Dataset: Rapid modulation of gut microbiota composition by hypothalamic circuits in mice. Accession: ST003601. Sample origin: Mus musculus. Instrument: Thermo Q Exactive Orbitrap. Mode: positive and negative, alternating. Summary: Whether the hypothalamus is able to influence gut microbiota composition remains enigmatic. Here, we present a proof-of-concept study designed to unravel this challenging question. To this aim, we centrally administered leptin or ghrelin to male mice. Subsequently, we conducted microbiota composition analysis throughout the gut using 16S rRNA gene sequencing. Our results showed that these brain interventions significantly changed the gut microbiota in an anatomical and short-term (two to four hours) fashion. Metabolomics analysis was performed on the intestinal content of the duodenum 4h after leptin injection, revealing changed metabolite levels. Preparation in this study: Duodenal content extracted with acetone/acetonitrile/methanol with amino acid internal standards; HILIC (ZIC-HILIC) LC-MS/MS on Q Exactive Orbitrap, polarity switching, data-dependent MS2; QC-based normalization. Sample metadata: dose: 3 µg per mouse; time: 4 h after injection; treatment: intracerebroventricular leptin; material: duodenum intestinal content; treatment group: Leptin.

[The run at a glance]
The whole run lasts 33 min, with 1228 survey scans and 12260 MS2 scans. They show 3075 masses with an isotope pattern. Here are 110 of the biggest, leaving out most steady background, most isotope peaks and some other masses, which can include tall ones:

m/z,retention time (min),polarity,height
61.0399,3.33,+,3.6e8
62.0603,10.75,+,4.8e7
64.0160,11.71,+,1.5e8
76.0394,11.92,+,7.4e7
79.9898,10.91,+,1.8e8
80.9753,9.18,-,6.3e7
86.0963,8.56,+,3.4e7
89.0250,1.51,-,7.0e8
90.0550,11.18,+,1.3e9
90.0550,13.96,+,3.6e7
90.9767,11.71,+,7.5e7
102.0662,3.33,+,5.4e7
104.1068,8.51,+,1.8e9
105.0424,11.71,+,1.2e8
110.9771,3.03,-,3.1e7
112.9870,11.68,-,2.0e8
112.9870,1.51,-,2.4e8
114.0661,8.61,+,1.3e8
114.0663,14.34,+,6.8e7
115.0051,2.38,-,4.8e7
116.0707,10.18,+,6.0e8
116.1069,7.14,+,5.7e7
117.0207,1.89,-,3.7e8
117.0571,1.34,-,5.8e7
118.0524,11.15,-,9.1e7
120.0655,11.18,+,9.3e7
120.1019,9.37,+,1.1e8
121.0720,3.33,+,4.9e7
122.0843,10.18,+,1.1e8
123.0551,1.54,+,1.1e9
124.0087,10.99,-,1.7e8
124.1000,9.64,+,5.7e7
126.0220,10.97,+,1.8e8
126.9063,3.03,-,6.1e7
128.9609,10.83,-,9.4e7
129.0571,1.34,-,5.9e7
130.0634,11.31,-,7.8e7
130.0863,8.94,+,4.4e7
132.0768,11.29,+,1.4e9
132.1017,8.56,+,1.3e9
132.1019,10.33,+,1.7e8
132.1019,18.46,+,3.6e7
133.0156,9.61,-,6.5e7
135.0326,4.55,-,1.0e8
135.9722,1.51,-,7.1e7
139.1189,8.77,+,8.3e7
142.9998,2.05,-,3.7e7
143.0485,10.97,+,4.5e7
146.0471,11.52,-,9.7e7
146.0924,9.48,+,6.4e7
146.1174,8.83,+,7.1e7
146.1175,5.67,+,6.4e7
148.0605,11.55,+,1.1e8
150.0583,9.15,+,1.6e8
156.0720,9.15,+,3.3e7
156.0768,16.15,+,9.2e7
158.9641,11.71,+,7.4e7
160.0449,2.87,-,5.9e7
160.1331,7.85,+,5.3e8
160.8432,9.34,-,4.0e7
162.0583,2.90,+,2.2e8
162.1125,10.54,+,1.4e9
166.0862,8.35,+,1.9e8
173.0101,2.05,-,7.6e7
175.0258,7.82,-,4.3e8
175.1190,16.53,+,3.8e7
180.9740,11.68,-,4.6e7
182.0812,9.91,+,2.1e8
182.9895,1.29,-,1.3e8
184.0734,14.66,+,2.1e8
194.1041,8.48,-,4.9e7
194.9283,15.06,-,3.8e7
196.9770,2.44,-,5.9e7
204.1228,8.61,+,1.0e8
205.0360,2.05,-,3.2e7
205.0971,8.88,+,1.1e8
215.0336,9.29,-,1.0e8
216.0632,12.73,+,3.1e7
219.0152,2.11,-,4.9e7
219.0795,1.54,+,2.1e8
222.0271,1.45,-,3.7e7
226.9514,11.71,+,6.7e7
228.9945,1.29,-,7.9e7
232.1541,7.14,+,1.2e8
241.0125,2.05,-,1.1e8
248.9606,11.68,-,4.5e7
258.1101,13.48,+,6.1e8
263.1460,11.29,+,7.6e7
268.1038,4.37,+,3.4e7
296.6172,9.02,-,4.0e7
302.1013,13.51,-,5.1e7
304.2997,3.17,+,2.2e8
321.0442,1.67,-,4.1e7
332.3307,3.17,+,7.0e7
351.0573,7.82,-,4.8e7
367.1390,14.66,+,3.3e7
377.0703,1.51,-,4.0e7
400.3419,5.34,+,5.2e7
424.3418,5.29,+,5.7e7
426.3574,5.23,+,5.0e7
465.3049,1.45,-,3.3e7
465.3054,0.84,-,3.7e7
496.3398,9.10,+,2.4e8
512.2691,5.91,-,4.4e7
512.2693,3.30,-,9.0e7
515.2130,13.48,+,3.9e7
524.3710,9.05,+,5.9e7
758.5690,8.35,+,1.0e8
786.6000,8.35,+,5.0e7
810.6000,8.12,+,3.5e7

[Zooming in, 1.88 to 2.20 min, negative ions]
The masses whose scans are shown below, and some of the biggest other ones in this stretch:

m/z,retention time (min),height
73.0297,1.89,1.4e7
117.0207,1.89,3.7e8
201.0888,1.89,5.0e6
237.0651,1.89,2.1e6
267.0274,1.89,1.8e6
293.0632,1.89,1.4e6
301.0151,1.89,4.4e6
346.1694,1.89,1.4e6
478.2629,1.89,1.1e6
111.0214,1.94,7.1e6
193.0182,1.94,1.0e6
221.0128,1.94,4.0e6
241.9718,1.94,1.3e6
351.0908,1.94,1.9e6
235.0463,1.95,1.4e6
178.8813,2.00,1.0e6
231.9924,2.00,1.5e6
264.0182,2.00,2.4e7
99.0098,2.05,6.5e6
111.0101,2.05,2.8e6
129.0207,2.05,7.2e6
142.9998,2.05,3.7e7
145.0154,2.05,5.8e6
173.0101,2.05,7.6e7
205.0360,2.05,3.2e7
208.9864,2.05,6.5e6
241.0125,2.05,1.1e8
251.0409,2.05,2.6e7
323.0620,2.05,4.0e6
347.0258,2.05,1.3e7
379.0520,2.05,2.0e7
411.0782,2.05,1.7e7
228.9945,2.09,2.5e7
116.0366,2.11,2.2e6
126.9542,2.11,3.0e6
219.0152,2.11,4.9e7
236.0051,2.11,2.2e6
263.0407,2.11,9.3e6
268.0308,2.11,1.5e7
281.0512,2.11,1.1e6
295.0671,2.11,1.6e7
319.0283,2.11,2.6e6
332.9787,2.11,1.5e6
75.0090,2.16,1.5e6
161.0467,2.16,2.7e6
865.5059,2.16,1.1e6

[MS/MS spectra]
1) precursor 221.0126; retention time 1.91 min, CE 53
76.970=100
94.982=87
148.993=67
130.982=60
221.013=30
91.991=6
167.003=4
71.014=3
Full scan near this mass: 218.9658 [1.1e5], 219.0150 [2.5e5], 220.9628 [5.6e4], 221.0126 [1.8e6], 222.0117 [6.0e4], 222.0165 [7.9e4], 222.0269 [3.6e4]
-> Likely inorganic or metal-containing ion. Confidence 0.80.

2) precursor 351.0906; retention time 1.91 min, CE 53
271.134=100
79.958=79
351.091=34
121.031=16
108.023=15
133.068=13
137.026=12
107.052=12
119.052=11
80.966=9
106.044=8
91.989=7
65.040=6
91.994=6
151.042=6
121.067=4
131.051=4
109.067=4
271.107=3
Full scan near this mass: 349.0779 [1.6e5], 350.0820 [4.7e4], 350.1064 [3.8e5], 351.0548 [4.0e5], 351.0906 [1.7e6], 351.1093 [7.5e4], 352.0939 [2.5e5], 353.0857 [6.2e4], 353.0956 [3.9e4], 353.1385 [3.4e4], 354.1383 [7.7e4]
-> Likely formula C17H20O6S ([M-H]-, ion C17H19O6S-). Confidence 0.96.
Peak formulas, by exact mass: 351.091: C17H19O6S- precursor; 271.134: C17H19O3- (loss of SO3); 80.966: HO3S-; 65.040: C5H5-

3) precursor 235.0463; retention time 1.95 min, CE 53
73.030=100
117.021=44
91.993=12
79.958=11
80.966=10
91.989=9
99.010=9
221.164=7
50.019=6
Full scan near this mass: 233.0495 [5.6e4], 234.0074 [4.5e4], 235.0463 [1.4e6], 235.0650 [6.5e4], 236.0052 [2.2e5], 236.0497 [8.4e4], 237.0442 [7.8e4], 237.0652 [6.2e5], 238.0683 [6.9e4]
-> Composition C8H11O8-; not identified further. Confidence 0.98.
Peak formulas, by exact mass: 99.010: C4H3O3-; 73.030: C3H5O2-

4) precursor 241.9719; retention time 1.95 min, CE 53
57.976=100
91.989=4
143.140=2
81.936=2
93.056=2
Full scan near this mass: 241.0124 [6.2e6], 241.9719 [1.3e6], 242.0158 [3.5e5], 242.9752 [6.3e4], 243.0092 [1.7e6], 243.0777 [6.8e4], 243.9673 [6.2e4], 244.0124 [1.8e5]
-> Likely inorganic or metal-containing ion. Confidence 0.65.

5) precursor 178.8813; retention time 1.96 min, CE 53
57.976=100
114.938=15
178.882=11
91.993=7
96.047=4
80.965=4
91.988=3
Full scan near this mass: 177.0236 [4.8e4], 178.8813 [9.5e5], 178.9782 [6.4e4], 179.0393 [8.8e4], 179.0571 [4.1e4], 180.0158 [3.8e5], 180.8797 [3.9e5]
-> Likely inorganic or metal-containing ion. Confidence 0.80.

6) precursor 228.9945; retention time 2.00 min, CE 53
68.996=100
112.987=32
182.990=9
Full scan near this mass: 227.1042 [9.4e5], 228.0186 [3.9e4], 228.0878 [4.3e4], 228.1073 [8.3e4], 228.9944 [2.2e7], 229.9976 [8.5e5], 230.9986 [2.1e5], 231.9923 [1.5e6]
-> Composition C4H3F6O4-; not identified further. Confidence 0.99. Class: Organooxygen compounds.
Peak formulas, by exact mass: 182.990: C3HF6O2- (loss of CH2O2); 68.996: CF3-

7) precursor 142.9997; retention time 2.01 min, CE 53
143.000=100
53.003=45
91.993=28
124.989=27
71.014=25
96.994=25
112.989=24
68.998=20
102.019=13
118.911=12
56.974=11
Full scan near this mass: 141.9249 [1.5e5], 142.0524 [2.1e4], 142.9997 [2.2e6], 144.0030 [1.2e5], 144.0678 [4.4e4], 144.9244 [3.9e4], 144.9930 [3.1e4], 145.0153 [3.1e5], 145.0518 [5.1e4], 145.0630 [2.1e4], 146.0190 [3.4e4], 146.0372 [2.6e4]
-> Mass differences fit H2O to 124.989, CH2O to 112.989, CH2O2 to 96.994, C2H2O3 to 68.998. Low-mass fragments fit 71.014 C3H3O2-.

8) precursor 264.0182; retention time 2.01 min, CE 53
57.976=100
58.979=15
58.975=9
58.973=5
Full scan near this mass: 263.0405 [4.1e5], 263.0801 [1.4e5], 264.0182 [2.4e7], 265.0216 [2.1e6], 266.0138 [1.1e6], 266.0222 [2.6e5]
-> Likely inorganic or metal-containing ion. Confidence 0.80.

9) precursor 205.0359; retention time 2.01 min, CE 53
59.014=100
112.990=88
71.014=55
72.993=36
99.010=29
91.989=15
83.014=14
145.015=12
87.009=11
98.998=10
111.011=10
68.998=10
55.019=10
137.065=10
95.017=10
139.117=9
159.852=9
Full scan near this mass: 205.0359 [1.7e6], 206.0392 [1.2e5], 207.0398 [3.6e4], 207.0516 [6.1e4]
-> Best ion formula, uncertain: C7H9O7-. Confidence 0.86.
Peak formulas, by exact mass: 145.015: C5H5O5- (loss of C2H4O2); 99.010: C4H3O3-; 87.009: C3H3O3-; 83.014: C4H3O2-; 72.993: C2HO3-; 71.014: C3H3O2-; 68.998: C3HO2-; 59.014: C2H3O2-; 55.019: C3H3O-

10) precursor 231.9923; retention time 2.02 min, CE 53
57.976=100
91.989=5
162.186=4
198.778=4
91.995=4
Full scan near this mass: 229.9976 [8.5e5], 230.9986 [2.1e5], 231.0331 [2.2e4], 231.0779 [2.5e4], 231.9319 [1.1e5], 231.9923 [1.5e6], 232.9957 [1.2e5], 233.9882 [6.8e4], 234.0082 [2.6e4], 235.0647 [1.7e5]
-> Tentative formulas, best first: C7H6NO6S-, score 0.77. The first would be C7H7NO6S as [M-H]-.

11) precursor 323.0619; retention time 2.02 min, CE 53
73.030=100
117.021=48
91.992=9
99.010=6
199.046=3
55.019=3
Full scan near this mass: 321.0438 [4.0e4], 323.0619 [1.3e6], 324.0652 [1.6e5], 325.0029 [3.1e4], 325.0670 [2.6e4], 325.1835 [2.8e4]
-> Composition C11H15O11-; not identified further. This ion alone may not settle the call. Confidence 0.93.
Peak formulas, by exact mass: 99.010: C4H3O3-; 73.030: C3H5O2-

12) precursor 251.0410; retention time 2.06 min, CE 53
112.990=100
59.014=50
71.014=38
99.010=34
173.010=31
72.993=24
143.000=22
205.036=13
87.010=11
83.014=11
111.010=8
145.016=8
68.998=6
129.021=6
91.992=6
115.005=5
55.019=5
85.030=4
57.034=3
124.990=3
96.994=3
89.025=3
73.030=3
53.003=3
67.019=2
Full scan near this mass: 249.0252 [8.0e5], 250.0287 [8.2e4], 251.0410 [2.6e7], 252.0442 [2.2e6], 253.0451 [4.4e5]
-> Appears at about the same time as scan 9, and the two masses fit one molecule, C7H10O7, as [M-H]- there and [M+HCOO]- here. So this ion is probably C8H11O9-.
Peak formulas, by exact mass: 205.036: C7H9O7- (loss of CH2O2); 173.010: C6H5O6- (loss of C2H6O3); 87.010: C3H3O3-; 83.014: C4H3O2-; 72.993: C2HO3-; 71.014: C3H3O2-; 68.998: C3HO2-; 59.014: C2H3O2-; 55.019: C3H3O-

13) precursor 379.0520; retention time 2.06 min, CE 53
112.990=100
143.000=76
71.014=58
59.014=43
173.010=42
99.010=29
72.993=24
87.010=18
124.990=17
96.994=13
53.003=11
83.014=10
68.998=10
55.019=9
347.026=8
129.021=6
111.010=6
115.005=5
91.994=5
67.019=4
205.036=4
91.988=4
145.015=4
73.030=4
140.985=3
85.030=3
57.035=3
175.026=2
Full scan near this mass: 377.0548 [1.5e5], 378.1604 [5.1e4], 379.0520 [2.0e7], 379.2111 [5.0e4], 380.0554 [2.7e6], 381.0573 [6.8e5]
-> Low-mass fragments fit 83.014 C4H3O2-, 72.993 C2HO3-, 71.014 C3H3O2-, 59.014 C2H3O2-, 55.019 C3H3O-.

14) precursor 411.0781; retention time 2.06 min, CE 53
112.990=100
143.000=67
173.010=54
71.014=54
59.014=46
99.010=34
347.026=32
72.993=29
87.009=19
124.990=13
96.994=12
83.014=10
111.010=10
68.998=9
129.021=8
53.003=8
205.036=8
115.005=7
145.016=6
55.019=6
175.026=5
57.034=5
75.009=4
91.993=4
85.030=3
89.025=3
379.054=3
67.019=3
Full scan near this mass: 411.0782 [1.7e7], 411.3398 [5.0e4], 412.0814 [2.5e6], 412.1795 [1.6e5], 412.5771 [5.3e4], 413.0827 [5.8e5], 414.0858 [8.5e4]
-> Elutes with scan 9, and together they fit one molecule, C7H10O7, as [M-H]- there and [2M-H]- here. The ion is then C14H19O14-.
Peak formulas, by exact mass: 347.026: C12H11O12-; 205.036: C7H9O7-; 175.026: C6H7O6-; 173.010: C6H5O6-; 99.010: C4H3O3-; 96.994: C4HO3-; 87.009: C3H3O3-; 83.014: C4H3O2-; 75.009: C2H3O3-; 72.993: C2HO3-; 71.014: C3H3O2-; 68.998: C3HO2-; 59.014: C2H3O2-; 57.034: C3H5O-; 55.019: C3H3O-; 53.003: C3HO-

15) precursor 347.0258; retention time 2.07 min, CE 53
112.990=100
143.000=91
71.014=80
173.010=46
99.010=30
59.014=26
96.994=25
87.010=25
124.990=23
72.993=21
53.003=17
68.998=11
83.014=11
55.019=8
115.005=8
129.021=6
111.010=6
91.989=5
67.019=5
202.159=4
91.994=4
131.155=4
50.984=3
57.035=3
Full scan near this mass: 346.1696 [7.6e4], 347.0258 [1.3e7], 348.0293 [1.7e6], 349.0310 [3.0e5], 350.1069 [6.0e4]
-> Best ion formula, uncertain: C12H11O12-. Confidence 0.66.
Peak formulas, by exact mass: 173.010: C6H5O6-; 99.010: C4H3O3-; 96.994: C4HO3-; 87.010: C3H3O3-; 83.014: C4H3O2-; 72.993: C2HO3-; 71.014: C3H3O2-; 68.998: C3HO2-; 67.019: C4H3O-; 59.014: C2H3O2-; 55.019: C3H3O-; 53.003: C3HO-

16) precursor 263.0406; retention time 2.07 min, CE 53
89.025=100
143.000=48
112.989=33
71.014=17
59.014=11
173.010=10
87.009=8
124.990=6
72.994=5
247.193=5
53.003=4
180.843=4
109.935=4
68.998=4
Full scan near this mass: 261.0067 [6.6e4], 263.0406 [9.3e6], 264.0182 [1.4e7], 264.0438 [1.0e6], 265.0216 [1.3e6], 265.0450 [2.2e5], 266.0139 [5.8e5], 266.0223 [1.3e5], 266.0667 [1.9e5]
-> Composition C9H11O9-; not identified further. Confidence 0.96.
Peak formulas, by exact mass: 173.010: C6H5O6- (loss of C3H6O3); 89.025: C3H5O3-; 87.009: C3H3O3-; 72.994: C2HO3-; 71.014: C3H3O2-; 59.014: C2H3O2-; 53.003: C3HO-
Candidates for C9H12O9 [M-H]-, with the chance of each: CC(O)C(=O)OC(O)(CO)C1OC(=O)C(O)=C1O 0.07; CC(O)C(=O)OC1(CO)OC(=O)C(CO)OC1=O 0.07; something else 0.86

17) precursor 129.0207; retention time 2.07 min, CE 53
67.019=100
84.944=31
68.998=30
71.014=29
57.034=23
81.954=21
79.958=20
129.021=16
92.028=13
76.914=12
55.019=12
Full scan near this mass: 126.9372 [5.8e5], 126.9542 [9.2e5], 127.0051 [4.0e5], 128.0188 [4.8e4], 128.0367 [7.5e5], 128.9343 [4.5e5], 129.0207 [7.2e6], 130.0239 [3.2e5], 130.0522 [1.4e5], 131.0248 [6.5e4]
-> Low-mass fragments fit 71.014 C3H3O2-, 67.019 C4H3O-, 57.034 C3H5O-, 55.019 C3H3O-.

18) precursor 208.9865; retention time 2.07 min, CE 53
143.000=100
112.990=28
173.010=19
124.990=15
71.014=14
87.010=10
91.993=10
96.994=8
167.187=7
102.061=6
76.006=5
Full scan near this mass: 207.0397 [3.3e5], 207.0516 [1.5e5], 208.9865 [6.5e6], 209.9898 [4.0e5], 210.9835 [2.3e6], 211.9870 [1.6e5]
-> Best ion formula, uncertain: C6H6ClO6-. This ion alone may not settle the call. Confidence 0.67.
Peak formulas, by exact mass: 173.010: C6H5O6- (loss of HCl); 143.000: C5H3O5- (loss of CH3ClO); 96.994: C4HO3-; 87.010: C3H3O3-; 71.014: C3H3O2-

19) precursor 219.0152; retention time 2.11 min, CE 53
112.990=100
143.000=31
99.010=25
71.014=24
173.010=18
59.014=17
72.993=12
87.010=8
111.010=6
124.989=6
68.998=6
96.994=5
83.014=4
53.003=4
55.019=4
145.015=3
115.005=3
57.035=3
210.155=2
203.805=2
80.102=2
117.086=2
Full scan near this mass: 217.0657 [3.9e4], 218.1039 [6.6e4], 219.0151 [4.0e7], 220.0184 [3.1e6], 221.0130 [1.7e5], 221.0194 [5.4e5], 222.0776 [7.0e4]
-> Composition C7H7O8-; not identified further.

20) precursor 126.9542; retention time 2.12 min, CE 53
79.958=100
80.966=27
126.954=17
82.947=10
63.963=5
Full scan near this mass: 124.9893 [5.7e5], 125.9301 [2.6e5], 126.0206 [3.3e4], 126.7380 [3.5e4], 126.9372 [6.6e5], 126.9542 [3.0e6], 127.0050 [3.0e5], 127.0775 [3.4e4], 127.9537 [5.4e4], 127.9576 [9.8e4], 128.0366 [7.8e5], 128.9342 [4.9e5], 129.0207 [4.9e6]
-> Likely inorganic or metal-containing ion. Confidence 0.80.

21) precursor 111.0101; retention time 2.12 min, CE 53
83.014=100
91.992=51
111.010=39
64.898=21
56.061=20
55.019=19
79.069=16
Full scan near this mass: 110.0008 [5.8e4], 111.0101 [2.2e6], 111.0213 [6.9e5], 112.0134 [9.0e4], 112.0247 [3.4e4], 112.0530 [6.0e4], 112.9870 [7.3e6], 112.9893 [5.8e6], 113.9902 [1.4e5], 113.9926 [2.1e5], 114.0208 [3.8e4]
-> Mass differences fit CO to 83.014. Low-mass fragments fit 55.019 C3H3O-.

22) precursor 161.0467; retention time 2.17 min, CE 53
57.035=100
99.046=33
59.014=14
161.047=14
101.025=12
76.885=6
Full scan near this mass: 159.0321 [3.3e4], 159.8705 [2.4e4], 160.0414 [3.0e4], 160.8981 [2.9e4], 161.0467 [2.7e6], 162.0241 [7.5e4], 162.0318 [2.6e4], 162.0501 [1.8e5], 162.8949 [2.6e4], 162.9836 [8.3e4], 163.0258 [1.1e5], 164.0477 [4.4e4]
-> Composition C6H9O5-; not identified further. Confidence 0.91.
Peak formulas, by exact mass: 161.047: C6H9O5- precursor; 101.025: C4H5O3- (loss of C2H4O2); 99.046: C5H7O2- (loss of CH2O3); 59.014: C2H3O2-; 57.035: C3H5O-

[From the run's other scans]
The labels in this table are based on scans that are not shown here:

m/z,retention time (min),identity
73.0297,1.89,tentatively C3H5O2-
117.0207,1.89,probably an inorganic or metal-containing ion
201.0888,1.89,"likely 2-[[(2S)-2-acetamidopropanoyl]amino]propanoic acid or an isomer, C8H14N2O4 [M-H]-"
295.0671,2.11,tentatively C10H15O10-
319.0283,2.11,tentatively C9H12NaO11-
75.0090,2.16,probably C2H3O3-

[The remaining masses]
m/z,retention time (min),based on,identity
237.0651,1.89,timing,probably [M+Cl]- of the molecule that gives 201.0888 (C8H14N2O4)
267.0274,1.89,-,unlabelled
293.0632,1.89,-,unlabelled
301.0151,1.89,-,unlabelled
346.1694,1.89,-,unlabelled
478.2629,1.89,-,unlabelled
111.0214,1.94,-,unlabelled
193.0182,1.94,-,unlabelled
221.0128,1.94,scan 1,probably an inorganic or metal-containing ion
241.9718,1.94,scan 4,probably an inorganic or metal-containing ion
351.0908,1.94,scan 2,probably C17H20O6S [M-H]-
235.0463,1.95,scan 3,C8H11O8-
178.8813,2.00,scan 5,probably an inorganic or metal-containing ion
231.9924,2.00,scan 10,unlabelled
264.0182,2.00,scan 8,probably an inorganic or metal-containing ion
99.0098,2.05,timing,probably an in-source fragment of the molecule that gives 205.0360 (tentatively C7H10O7)
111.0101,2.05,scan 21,unlabelled
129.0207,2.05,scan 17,unlabelled
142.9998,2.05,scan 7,unlabelled
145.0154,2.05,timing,probably an in-source fragment of the molecule that gives 205.0360 (tentatively C7H10O7)
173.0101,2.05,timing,probably [M-H]- of the molecule that gives 219.0152 (C6H6O6)
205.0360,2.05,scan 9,"tentatively C7H9O7-, which with 251.0409, 241.0125, 411.0782, 99.0098 and 145.0154 fits [M-H]- of C7H10O7"
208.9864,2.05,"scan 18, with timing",probably [M+Cl]- of the molecule that gives 219.0152 (C6H6O6)
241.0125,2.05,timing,probably [M+Cl]- of the molecule that gives 205.0360 (tentatively C7H10O7)
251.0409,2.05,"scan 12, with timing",probably [M+HCOO]- of the molecule that gives 205.0360 (tentatively C7H10O7)
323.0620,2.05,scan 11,probably C11H15O11-
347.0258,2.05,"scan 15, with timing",probably [2M-H]- of the molecule that gives 219.0152 (C6H6O6)
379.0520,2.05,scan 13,unlabelled
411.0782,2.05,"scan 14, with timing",probably [2M-H]- of the molecule that gives 205.0360 (tentatively C7H10O7)
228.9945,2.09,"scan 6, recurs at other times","C4H3F6O4- (perhaps background, or a peak's tail)"
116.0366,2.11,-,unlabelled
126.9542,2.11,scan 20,probably an inorganic or metal-containing ion
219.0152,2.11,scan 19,"probably C7H7O8-, which with 173.0101, 208.9864, 236.0051 and 347.0258 fits [M+HCOO]- of C6H6O6"
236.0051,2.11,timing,probably [M+NO3]- of the molecule that gives 219.0152 (C6H6O6)
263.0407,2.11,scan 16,C9H11O9-
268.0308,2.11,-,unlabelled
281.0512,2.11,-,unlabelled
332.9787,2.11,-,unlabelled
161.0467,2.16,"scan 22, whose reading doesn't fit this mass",unlabelled
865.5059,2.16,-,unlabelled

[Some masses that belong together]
- At 1.89 min, 2 masses probably come from one molecule, likely 2-[[(2S)-2-acetamidopropanoyl]amino]propanoic acid or an isomer (C8H14N2O4): 201.0888 [M-H]- and 237.0651 [M+Cl]-.
- At 2.05 min, 6 masses probably come from one molecule, C7H10O7: 205.0360 [M-H]-, 251.0409 [M+HCOO]-, 241.0125 [M+Cl]-, 411.0782 [2M-H]-, 99.0098 fragment and 145.0154 fragment.
- At 2.11 min, 5 masses probably come from one molecule, C6H6O6: 219.0152 [M+HCOO]-, 173.0101 [M-H]-, 208.9864 [M+Cl]-, 236.0051 [M+NO3]- and 347.0258 [2M-H]-.